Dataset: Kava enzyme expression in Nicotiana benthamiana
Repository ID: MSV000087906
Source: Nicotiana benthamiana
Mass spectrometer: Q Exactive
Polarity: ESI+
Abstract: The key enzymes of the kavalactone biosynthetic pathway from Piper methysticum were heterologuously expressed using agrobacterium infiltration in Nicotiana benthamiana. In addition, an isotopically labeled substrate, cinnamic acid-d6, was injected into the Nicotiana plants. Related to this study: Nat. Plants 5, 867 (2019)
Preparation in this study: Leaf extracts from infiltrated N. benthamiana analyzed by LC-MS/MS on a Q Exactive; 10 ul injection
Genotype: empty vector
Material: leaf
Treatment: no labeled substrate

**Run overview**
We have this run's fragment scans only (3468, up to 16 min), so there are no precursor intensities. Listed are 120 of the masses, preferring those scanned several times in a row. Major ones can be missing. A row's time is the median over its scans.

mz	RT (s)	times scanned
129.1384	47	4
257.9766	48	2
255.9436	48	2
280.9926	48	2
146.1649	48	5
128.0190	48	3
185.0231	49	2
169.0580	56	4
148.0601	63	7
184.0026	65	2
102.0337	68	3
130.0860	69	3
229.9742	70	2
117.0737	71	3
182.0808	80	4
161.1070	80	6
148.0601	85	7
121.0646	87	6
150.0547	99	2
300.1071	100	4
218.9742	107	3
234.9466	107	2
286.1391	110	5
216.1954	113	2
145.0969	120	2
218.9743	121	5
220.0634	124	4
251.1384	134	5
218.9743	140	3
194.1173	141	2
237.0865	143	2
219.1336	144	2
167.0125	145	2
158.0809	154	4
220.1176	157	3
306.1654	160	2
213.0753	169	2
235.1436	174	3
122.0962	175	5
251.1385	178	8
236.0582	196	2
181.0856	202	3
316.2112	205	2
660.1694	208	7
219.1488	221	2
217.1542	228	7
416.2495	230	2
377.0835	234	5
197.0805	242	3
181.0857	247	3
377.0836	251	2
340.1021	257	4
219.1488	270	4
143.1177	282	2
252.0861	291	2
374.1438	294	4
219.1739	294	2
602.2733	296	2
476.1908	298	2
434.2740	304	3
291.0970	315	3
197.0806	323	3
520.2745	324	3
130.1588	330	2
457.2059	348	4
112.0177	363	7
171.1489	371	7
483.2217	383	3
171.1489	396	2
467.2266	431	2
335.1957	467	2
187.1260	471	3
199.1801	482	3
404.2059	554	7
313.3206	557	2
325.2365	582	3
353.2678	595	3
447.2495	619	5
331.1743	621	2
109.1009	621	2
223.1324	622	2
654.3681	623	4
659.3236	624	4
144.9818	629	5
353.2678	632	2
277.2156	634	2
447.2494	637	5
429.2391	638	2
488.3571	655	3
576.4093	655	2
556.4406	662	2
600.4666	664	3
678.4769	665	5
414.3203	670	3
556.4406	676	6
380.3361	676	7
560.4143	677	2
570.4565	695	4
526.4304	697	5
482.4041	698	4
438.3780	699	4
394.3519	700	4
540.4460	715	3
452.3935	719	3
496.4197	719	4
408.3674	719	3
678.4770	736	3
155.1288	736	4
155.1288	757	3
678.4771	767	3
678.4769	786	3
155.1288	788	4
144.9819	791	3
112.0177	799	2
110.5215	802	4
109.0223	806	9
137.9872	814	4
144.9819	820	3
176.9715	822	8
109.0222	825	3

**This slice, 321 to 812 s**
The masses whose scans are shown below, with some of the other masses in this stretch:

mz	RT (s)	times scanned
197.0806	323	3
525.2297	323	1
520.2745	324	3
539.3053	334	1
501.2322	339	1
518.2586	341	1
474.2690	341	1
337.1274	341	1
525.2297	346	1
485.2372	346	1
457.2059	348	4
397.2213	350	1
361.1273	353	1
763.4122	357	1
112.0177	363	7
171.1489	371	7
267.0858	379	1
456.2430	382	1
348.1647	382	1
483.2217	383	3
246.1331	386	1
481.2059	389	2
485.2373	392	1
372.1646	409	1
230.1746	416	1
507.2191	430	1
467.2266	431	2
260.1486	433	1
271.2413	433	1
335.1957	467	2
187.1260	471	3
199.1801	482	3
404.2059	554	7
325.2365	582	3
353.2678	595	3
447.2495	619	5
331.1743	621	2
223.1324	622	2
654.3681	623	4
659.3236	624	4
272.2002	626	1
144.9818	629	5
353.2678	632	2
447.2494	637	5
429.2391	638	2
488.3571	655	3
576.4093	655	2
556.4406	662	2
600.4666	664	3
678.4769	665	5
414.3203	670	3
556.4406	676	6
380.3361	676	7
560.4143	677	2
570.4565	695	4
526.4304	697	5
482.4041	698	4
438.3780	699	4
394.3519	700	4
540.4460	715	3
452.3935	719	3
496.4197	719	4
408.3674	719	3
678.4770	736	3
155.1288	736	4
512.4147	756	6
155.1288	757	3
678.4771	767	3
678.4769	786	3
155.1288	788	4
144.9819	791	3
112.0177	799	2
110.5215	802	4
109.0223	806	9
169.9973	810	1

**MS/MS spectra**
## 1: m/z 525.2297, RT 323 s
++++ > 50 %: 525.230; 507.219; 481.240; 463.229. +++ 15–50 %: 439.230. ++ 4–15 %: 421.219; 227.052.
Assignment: Ion C24H38NaO11+, likely [M+Na]+ of C24H38O11; structure open. Confidence 0.95.
Annotated peaks: 525.230 C24H38NaO11+ precursor; 507.219 C24H36NaO10+ loss of H2O; 481.240 C23H38NaO9+ loss of CO2; 463.229 C23H36NaO8+ loss of CH2O3; 439.230 C21H36NaO8+ loss of C3H2O3; 421.219 C21H34NaO7+ loss of C3H4O4; 227.052 C8H12NaO6+

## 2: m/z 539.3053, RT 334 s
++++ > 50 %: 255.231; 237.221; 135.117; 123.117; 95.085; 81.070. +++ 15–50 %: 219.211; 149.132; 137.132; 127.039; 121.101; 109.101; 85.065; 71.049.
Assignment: Small ions: 149.132 C11H17+, 137.132 C10H17+, 135.117 C10H15+, 127.039 C6H7O3+, 123.117 C9H15+, 121.101 C9H13+, 109.101 C8H13+, 95.085 C7H11+, 85.065 C5H9O+, 81.070 C6H9+, 71.049 C4H7O+.

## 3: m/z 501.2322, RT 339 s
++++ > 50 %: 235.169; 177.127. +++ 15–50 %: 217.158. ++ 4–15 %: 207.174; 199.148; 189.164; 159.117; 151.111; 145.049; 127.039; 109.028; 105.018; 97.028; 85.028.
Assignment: Ion formula C24H37O11+; adduct and structure open. Confidence 0.97.
Annotated peaks: 235.169 C15H23O2+; 217.158 C15H21O+; 207.174 C14H23O+; 199.148 C15H19+; 189.164 C14H21+; 177.127 C12H17O+; 159.117 C12H15+; 151.111 C10H15O+; 145.049 C6H9O4+; 127.039 C6H7O3+; 109.028 C6H5O2+; 105.018 C3H5O4+; 97.028 C5H5O2+; 85.028 C4H5O2+

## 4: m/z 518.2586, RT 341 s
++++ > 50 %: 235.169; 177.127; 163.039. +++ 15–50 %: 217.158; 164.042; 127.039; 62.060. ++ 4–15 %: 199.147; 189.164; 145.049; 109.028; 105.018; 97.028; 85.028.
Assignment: Ion formula C24H40NO11+; adduct and structure open. Confidence 0.99.
Annotated peaks: 235.169 C15H23O2+; 217.158 C15H21O+; 199.147 C15H19+; 189.164 C14H21+; 177.127 C12H17O+; 163.039 C9H7O3+; 145.049 C6H9O4+; 127.039 C6H7O3+; 109.028 C6H5O2+; 105.018 C3H5O4+; 97.028 C5H5O2+; 85.028 C4H5O2+

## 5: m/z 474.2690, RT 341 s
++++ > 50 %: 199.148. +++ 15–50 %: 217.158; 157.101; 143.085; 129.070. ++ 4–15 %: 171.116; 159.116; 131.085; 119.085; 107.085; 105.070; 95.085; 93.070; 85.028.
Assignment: Ion C23H40NO9+, likely [M+NH4]+ of C23H36O9; structure open. Confidence 0.99.
Annotated peaks: 217.158 C15H21O+; 199.148 C15H19+; 171.116 C13H15+; 159.116 C12H15+; 157.101 C12H13+; 143.085 C11H11+; 131.085 C10H11+; 129.070 C10H9+; 119.085 C9H11+; 107.085 C8H11+; 105.070 C8H9+; 95.085 C7H11+; 93.070 C7H9+; 85.028 C4H5O2+

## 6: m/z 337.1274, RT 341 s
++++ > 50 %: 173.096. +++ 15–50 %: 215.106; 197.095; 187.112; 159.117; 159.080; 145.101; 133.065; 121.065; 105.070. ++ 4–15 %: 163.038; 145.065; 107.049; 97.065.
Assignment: Ion C17H21O7+, likely [M+H]+ of C17H20O7; structure open. Confidence 0.81.
Annotated peaks: 215.106 C14H15O2+ loss of C3H6O5; 197.095 C14H13O+ loss of C3H8O6; 187.112 C13H15O+ loss of C4H6O6; 173.096 C12H13O+ loss of C5H8O6; 163.038 C9H7O3+ loss of C8H14O4; 159.117 C12H15+ loss of C5H6O7; 159.080 C11H11O+ loss of C6H10O6; 145.101 C11H13+ loss of C6H8O7; 145.065 C10H9O+ loss of C7H12O6; 133.065 C9H9O+; 121.065 C8H9O+; 107.049 C7H7O+; 105.070 C8H9+; 97.065 C6H9O+

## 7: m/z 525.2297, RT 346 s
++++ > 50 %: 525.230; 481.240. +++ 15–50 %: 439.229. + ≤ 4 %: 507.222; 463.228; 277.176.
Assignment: Ion C24H38NaO11+, likely [M+Na]+ of C24H38O11; structure open. Confidence 0.91.
Annotated peaks: 525.230 C24H38NaO11+ precursor; 481.240 C23H38NaO9+ loss of CO2; 463.228 C23H36NaO8+ loss of CH2O3; 439.229 C21H36NaO8+ loss of C3H2O3; 277.176 C15H26NaO3+

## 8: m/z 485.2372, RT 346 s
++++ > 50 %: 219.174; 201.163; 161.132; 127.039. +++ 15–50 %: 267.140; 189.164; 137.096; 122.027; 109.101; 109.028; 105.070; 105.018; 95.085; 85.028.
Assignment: Ion C24H37O10+, likely [M+H]+ of C24H36O10; structure open. Confidence 0.77.
Annotated peaks: 219.174 C15H23O+; 201.163 C15H21+; 189.164 C14H21+; 161.132 C12H17+; 137.096 C9H13O+; 127.039 C6H7O3+; 109.101 C8H13+; 109.028 C6H5O2+; 105.070 C8H9+; 105.018 C3H5O4+; 95.085 C7H11+; 85.028 C4H5O2+

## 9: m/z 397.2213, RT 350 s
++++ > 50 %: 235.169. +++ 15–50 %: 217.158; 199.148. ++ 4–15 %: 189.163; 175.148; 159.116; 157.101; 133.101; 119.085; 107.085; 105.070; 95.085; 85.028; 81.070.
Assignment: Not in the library, but it fragments like a known compound (CC1=C2CC(O)(C(C)(C)O)C(OC3OC(CO)C(O)C(O)C3O)CC(C)C2CC1=O) offset by -34.0055 = -H2O2. 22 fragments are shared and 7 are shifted. Likely C21H32O7, observed as [M+H]+. The link is tentative.
Annotated peaks: 235.169 C15H23O2+ loss of C6H10O5; 217.158 C15H21O+ loss of C6H12O6; 199.148 C15H19+ loss of C6H14O7; 175.148 C13H19+; 159.116 C12H15+; 133.101 C10H13+; 119.085 C9H11+; 107.085 C8H11+; 105.070 C8H9+; 95.085 C7H11+; 85.028 C4H5O2+; 81.070 C6H9+

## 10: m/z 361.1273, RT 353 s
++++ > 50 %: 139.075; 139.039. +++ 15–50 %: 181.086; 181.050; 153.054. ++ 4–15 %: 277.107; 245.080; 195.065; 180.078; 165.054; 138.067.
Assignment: Ion C19H21O7+, likely [M+H]+ of C19H20O7; structure open. Confidence 0.99.
Annotated peaks: 277.107 C15H17O5+ loss of C4H4O2; 245.080 C14H13O4+ loss of C5H8O3; 195.065 C10H11O4+ loss of C9H10O3; 181.086 C10H13O3+ loss of C9H8O4; 181.050 C9H9O4+ loss of C10H12O3; 165.054 C9H9O3+ loss of C10H12O4; 153.054 C8H9O3+; 139.075 C8H11O2+; 139.039 C7H7O3+

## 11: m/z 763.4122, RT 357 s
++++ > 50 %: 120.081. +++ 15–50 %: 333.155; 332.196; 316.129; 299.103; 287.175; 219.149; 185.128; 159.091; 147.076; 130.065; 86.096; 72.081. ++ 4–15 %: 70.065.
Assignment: Small ions: 159.091 C10H11N2+, 147.076 C5H11N2O3+, 130.065 C9H8N+, 120.081 C8H10N+, 86.096 C5H12N+, 72.081 C4H10N+, 70.065 C4H8N+.

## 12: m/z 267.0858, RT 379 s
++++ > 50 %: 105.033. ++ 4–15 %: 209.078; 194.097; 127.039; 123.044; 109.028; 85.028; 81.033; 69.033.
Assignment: Ion formula C13H15O6+; adduct and structure open. Confidence 1.00.
Ranked candidates: vacciniin, O=C(OCC1OC(O)C(O)C(O)C1O)c1ccccc1 as [M+H-H2O]+: 0.42; O=C(OC1C(CO)OC(O)C(O)C1O)c1ccccc1 as [M+H-H2O]+: 0.04; O=C(OC1C(O)C2COC(O2)C1O)c1ccccc1 as [M+H]+: 0.03; O=C(OC1C2OCC(O2)C(O)C1O)c1ccccc1 as [M+H]+: 0.03; O=C(OC1C2COC(O2)C(O)C1O)c1ccccc1 as [M+H]+: 0.03; none of these: 0.45
Annotated peaks: 127.039 C6H7O3+ loss of C7H8O3; 123.044 C7H7O2+ loss of C6H8O4; 109.028 C6H5O2+ loss of C7H10O4; 105.033 C7H5O+ loss of C6H10O5; 85.028 C4H5O2+ loss of C9H10O4; 81.033 C5H5O+ loss of C8H10O5; 69.033 C4H5O+ loss of C9H10O5

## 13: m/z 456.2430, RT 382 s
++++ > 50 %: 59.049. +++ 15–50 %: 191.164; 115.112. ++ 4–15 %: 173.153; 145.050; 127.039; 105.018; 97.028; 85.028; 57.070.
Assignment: Ion C19H38NO11+, likely [M+NH4]+ of C19H34O11; structure open. Confidence 0.99.
Annotated peaks: 191.164 C10H23O3+; 173.153 C10H21O2+; 145.050 C6H9O4+; 127.039 C6H7O3+; 115.112 C7H15O+; 105.018 C3H5O4+; 97.028 C5H5O2+; 85.028 C4H5O2+; 59.049 C3H7O+; 57.070 C4H9+

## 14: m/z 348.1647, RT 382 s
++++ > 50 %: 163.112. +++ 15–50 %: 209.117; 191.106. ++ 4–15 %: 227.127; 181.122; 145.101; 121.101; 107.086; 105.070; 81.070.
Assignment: Ion C15H26NO8+, likely [M+NH4]+ of C15H22O8; structure open. Confidence 0.95.
Annotated peaks: 227.127 C12H19O4+ loss of C3H7NO4; 209.117 C12H17O3+ loss of C3H9NO5; 191.106 C12H15O2+; 181.122 C11H17O2+ loss of C4H9NO6; 163.112 C11H15O+ loss of C4H11NO7; 145.101 C11H13+; 121.101 C9H13+; 107.086 C8H11+; 105.070 C8H9+; 81.070 C6H9+

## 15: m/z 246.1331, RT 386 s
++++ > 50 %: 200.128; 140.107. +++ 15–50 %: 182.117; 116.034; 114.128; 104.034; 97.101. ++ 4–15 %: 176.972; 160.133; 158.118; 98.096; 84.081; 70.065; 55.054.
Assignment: Ion C11H20NO5+, likely [M+H]+ of C11H19NO5; structure open. Confidence 0.99.
Ranked candidates for C11H19NO5 [M+H]+: CCCCCCC(NC(=O)CC(=O)O)C(=O)O (in silico): 0.17; none of these: 0.83
Annotated peaks: 200.128 C10H18NO3+ loss of CH2O2; 182.117 C10H16NO2+ loss of CH2O2 + H2O; 160.133 C8H18NO2+ loss of C3H2O3; 158.118 C8H16NO2+ loss of C3H4O3; 140.107 C8H14NO+ loss of C3H6O4; 116.034 C4H6NO3+ loss of C7H14O2; 114.128 C7H16N+ loss of C4H4O5; 104.034 C3H6NO3+ loss of C8H14O2; 98.096 C6H12N+ loss of C5H8O5; 97.101 C7H13+ loss of C4H7NO5; 84.081 C5H10N+ loss of C6H10O5; 70.065 C4H8N+ loss of C7H12O5; 55.054 C4H7+ loss of C7H13NO5

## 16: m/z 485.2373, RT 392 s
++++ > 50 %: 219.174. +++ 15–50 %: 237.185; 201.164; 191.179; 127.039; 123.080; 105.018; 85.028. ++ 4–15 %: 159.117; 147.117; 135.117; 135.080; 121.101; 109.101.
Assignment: Ion formula C24H37O10+; adduct and structure open. Confidence 0.99.
Annotated peaks: 237.185 C15H25O2+; 219.174 C15H23O+; 201.164 C15H21+; 191.179 C14H23+; 159.117 C12H15+; 147.117 C11H15+; 135.117 C10H15+; 135.080 C9H11O+; 127.039 C6H7O3+; 123.080 C8H11O+; 121.101 C9H13+; 109.101 C8H13+; 105.018 C3H5O4+; 85.028 C4H5O2+

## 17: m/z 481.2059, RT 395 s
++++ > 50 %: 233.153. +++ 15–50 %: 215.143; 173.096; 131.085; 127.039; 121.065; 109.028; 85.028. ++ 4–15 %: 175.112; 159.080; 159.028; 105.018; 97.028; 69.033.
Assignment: Ion formula C24H33O10+; adduct and structure open. Confidence 0.99.
Annotated peaks: 233.153 C15H21O2+; 215.143 C15H19O+; 175.112 C12H15O+; 173.096 C12H13O+; 159.080 C11H11O+; 159.028 C6H7O5+; 131.085 C10H11+; 127.039 C6H7O3+; 121.065 C8H9O+; 109.028 C6H5O2+; 105.018 C3H5O4+; 97.028 C5H5O2+; 85.028 C4H5O2+; 69.033 C4H5O+

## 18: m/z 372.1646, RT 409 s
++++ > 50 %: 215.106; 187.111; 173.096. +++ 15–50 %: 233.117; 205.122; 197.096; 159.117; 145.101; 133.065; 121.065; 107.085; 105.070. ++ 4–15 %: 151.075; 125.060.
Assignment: Ion C17H26NO8+, likely [M+NH4]+ of C17H22O8; structure open. Confidence 0.97.
Annotated peaks: 233.117 C14H17O3+ loss of C3H9NO5; 215.106 C14H15O2+; 205.122 C13H17O2+ loss of C4H9NO6; 197.096 C14H13O+; 187.111 C13H15O+ loss of C4H11NO7; 173.096 C12H13O+ loss of C5H13NO7; 159.117 C12H15+; 151.075 C9H11O2+; 145.101 C11H13+; 133.065 C9H9O+; 125.060 C7H9O2+; 121.065 C8H9O+; 107.085 C8H11+; 105.070 C8H9+

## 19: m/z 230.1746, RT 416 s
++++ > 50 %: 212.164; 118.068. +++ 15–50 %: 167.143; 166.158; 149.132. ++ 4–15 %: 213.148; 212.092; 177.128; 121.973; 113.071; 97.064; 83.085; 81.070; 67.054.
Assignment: Ion C12H24NO3+, likely [M+H]+ of C12H23NO3; structure open. Confidence 0.94.
Ranked candidates for C12H23NO3 [M+H]+: 12-amino-12-oxododecanoic acid, NC(=O)CCCCCCCCCCC(=O)O (in silico): 0.21; none of these: 0.79
Annotated peaks: 213.148 C12H21O3+ loss of NH3; 212.164 C12H22NO2+ loss of H2O; 167.143 C11H19O+ loss of CH5NO2; 166.158 C11H20N+ loss of CH2O2 + H2O; 149.132 C11H17+; 97.064 C6H9O+ loss of C6H15NO2; 83.085 C6H11+ loss of C6H13NO3; 81.070 C6H9+ loss of C6H15NO3; 67.054 C5H7+ loss of C7H17NO3

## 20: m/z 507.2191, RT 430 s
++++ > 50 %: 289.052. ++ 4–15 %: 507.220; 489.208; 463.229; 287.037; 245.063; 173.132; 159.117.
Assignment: Ion C24H36NaO10+, likely [M+Na]+ of C24H36O10; structure open. Confidence 0.99. Class: Prenol lipids.
Annotated peaks: 507.220 C24H36NaO10+ precursor; 489.208 C24H34NaO9+ loss of H2O; 463.229 C23H36NaO8+ loss of CO2; 289.052 C9H14NaO9+; 287.037 C9H12NaO9+; 245.063 C8H14NaO7+; 173.132 C13H17+; 159.117 C12H15+

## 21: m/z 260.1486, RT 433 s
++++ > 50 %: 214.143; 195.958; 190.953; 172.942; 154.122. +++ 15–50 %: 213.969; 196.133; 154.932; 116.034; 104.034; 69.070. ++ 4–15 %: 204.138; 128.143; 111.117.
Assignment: Ion C12H22NO5+, likely [M+H]+ of C12H21NO5; structure open. Much of the strong signal is not assigned to this ion.

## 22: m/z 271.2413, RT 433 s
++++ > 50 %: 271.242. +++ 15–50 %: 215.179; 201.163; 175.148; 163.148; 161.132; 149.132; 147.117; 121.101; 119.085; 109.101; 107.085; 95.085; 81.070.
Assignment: Ion formula C20H31+; adduct and structure open. Confidence 1.00.
Annotated peaks: 271.242 C20H31+ precursor; 215.179 C16H23+ loss of C4H8; 201.163 C15H21+ loss of C5H10; 175.148 C13H19+ loss of C7H12; 163.148 C12H19+ loss of C8H12; 161.132 C12H17+ loss of C8H14; 149.132 C11H17+ loss of C9H14; 147.117 C11H15+ loss of C9H16; 121.101 C9H13+ loss of C11H18; 119.085 C9H11+ loss of C11H20; 109.101 C8H13+ loss of C12H18; 107.085 C8H11+ loss of C12H20; 95.085 C7H11+ loss of C13H20; 81.070 C6H9+ loss of C14H22

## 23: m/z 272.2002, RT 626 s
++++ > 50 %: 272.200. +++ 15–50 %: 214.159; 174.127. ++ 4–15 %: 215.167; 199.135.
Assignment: Best ion formula, uncertain: C18H26NO+. Confidence 0.84.
Annotated peaks: 272.200 C18H26NO+ precursor; 215.167 C15H21N+•; 214.159 C15H20N+ loss of C3H6O; 199.135 C14H17N+•; 174.127 C12H16N+ loss of C6H10O

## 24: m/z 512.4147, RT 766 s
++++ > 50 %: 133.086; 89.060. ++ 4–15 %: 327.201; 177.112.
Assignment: Tentatively Dodecylheptaglycol, CCCCCCCCCCCCOCCOCCOCCOCCOCCOCCOCCO or a related isomer (C26H54O8, [M+NH4]+). Confidence 0.59.
Annotated peaks: 327.201 C14H31O8+ loss of C12H27N; 177.112 C8H17O4+; 133.086 C6H13O3+; 89.060 C4H9O2+

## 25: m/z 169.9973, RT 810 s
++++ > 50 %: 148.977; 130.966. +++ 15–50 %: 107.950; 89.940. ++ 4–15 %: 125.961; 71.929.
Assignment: Reads as inorganic or metal-containing ion. Confidence 0.80.

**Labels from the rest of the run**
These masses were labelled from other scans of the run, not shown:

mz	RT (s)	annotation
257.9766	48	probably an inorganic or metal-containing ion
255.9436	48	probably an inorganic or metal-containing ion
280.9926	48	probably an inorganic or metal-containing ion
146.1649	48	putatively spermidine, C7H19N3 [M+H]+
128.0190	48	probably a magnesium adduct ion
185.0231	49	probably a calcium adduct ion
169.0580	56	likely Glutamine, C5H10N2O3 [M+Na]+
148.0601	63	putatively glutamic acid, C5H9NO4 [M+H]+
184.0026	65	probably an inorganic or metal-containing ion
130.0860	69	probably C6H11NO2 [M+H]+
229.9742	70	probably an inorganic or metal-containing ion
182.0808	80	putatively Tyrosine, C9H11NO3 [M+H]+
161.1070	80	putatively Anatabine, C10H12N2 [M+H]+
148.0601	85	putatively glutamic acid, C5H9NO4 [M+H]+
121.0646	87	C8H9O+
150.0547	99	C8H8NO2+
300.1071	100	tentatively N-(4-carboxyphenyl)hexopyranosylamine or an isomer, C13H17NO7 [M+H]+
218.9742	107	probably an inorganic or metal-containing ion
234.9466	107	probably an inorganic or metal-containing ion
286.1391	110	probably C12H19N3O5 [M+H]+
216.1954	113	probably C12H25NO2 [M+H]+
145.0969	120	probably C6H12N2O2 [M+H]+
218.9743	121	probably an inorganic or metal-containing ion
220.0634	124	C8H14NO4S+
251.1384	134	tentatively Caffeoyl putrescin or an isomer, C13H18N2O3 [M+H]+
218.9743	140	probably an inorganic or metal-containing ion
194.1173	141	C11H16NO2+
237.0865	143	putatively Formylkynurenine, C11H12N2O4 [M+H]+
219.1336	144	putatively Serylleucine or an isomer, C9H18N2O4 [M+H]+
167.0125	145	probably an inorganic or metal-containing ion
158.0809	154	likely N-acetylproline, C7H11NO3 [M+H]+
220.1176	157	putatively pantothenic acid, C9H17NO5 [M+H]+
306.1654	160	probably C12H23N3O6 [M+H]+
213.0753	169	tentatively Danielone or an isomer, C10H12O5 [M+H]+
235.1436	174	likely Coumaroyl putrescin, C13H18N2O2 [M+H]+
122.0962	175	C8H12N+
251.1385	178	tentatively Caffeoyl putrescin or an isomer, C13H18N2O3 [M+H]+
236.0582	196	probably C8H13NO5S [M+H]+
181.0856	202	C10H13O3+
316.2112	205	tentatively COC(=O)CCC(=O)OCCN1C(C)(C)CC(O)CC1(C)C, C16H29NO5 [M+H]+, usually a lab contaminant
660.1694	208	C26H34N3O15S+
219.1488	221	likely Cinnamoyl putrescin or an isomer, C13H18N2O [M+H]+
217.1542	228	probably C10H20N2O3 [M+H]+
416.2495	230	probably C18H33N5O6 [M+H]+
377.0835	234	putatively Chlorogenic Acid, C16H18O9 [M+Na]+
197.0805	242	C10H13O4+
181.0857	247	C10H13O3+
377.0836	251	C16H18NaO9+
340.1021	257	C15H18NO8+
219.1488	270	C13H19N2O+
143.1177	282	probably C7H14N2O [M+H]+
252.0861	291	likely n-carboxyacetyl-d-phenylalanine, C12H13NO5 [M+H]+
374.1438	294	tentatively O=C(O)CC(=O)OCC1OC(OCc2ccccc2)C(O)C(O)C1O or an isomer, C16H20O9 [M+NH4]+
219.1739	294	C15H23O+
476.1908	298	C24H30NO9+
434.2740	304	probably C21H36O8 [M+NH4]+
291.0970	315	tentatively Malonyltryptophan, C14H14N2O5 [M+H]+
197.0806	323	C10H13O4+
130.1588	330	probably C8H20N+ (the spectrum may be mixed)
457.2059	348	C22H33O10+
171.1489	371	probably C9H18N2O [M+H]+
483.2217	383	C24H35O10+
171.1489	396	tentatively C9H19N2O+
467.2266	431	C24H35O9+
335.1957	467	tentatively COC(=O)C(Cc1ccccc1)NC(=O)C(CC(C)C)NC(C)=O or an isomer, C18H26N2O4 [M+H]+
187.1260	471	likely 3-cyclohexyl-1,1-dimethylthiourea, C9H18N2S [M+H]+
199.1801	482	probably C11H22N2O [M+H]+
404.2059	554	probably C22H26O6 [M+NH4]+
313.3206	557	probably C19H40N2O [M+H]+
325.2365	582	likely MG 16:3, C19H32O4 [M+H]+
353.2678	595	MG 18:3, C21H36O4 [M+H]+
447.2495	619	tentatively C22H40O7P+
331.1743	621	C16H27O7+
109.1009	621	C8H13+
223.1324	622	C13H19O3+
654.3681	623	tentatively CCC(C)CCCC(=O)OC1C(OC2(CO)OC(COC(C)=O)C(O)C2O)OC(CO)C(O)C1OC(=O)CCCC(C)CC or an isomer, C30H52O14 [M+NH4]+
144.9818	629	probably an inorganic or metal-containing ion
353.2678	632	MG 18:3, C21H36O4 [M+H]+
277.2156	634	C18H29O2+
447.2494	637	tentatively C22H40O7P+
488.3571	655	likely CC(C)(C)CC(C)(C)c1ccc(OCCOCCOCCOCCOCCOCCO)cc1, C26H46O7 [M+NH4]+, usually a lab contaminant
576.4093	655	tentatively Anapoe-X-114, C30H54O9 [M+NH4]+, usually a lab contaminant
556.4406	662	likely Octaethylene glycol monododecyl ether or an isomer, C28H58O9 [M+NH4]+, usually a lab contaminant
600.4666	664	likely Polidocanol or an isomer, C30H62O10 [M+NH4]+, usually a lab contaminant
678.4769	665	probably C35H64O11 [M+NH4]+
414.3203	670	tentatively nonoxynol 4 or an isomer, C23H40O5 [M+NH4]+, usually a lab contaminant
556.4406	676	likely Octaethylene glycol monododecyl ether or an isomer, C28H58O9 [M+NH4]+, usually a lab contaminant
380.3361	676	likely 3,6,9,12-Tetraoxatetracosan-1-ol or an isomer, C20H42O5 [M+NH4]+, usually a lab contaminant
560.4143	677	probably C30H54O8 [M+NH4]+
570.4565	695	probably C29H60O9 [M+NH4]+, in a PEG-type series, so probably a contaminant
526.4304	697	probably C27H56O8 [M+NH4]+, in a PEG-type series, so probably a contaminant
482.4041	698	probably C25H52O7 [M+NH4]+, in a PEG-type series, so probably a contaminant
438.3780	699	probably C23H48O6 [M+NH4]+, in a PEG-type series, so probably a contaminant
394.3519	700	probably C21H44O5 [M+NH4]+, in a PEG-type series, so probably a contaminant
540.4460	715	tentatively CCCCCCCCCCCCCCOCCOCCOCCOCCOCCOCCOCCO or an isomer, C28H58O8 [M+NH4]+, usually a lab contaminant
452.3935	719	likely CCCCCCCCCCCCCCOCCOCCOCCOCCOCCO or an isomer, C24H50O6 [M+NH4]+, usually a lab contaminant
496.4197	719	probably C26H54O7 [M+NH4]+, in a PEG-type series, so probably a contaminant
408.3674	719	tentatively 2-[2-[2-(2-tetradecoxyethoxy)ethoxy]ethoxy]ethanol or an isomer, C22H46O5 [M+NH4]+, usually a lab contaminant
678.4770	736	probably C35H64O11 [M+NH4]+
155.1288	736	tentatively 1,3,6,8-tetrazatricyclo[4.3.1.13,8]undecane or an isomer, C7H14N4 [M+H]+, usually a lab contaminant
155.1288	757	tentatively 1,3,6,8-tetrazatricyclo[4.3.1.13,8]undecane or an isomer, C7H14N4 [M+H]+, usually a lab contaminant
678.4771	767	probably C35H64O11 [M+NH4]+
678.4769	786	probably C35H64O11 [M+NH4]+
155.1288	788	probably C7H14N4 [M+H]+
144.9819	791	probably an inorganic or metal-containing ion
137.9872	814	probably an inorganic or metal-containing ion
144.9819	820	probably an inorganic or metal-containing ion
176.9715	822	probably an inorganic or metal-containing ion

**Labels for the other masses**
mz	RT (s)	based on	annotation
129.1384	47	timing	probably [M+H-NH3]+ of the molecule that gives 146.1649 (putatively spermidine)
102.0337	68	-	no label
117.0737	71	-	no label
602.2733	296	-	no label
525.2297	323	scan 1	probably C24H38O11 [M+Na]+
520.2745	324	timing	probably [M+NH4]+ of the molecule that gives 525.2297 (C24H38O11)
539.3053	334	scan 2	no label
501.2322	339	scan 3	C24H37O11+
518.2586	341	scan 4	C24H40NO11+
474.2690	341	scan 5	probably C23H36O9 [M+NH4]+
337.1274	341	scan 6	probably C17H20O7 [M+H]+
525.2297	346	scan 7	probably C24H38O11 [M+Na]+
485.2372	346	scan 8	probably C24H36O10 [M+H]+
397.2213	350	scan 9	probably C21H32O7 [M+H]+
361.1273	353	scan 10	probably C19H20O7 [M+H]+
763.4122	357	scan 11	no label
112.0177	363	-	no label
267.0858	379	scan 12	C13H15O6+
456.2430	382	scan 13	probably C19H34O11 [M+NH4]+
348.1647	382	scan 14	probably C15H22O8 [M+NH4]+
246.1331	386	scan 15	probably C11H19NO5 [M+H]+
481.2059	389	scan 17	C24H33O10+
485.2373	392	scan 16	C24H37O10+
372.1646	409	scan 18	probably C17H22O8 [M+NH4]+
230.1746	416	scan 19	probably C12H23NO3 [M+H]+
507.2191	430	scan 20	probably C24H36O10 [M+Na]+
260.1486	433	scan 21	probably C12H21NO5 [M+H]+ (the spectrum may be mixed)
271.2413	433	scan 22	C20H31+
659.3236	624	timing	probably [M+Na]+ of the molecule that gives 654.3681 (C30H52O14)
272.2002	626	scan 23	tentatively C18H26NO+
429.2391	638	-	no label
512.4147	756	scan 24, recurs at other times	tentatively Dodecylheptaglycol or an isomer, C26H54O8 [M+NH4]+, usually a lab contaminant (perhaps background, or a peak's tail)
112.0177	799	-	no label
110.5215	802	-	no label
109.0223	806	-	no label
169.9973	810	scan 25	probably an inorganic or metal-containing ion
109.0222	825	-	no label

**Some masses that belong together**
- At 48 s, 2 masses probably come from one molecule, putatively spermidine (C7H19N3): 146.1649 [M+H]+ and 129.1384 [M+H-NH3]+.
- At 323 s, 2 masses probably come from one molecule, C24H38O11: 525.2297 [M+Na]+ and 520.2745 [M+NH4]+.
- At 623 s, 2 masses probably come from one molecule, tentatively CCC(C)CCCC(=O)OC1C(OC2(CO)OC(COC(C)=O)C(O)C2O)OC(CO)C(O)C1OC(=O)CCCC(C)CC or an isomer (C30H52O14): 654.3681 [M+NH4]+ and 659.3236 [M+Na]+.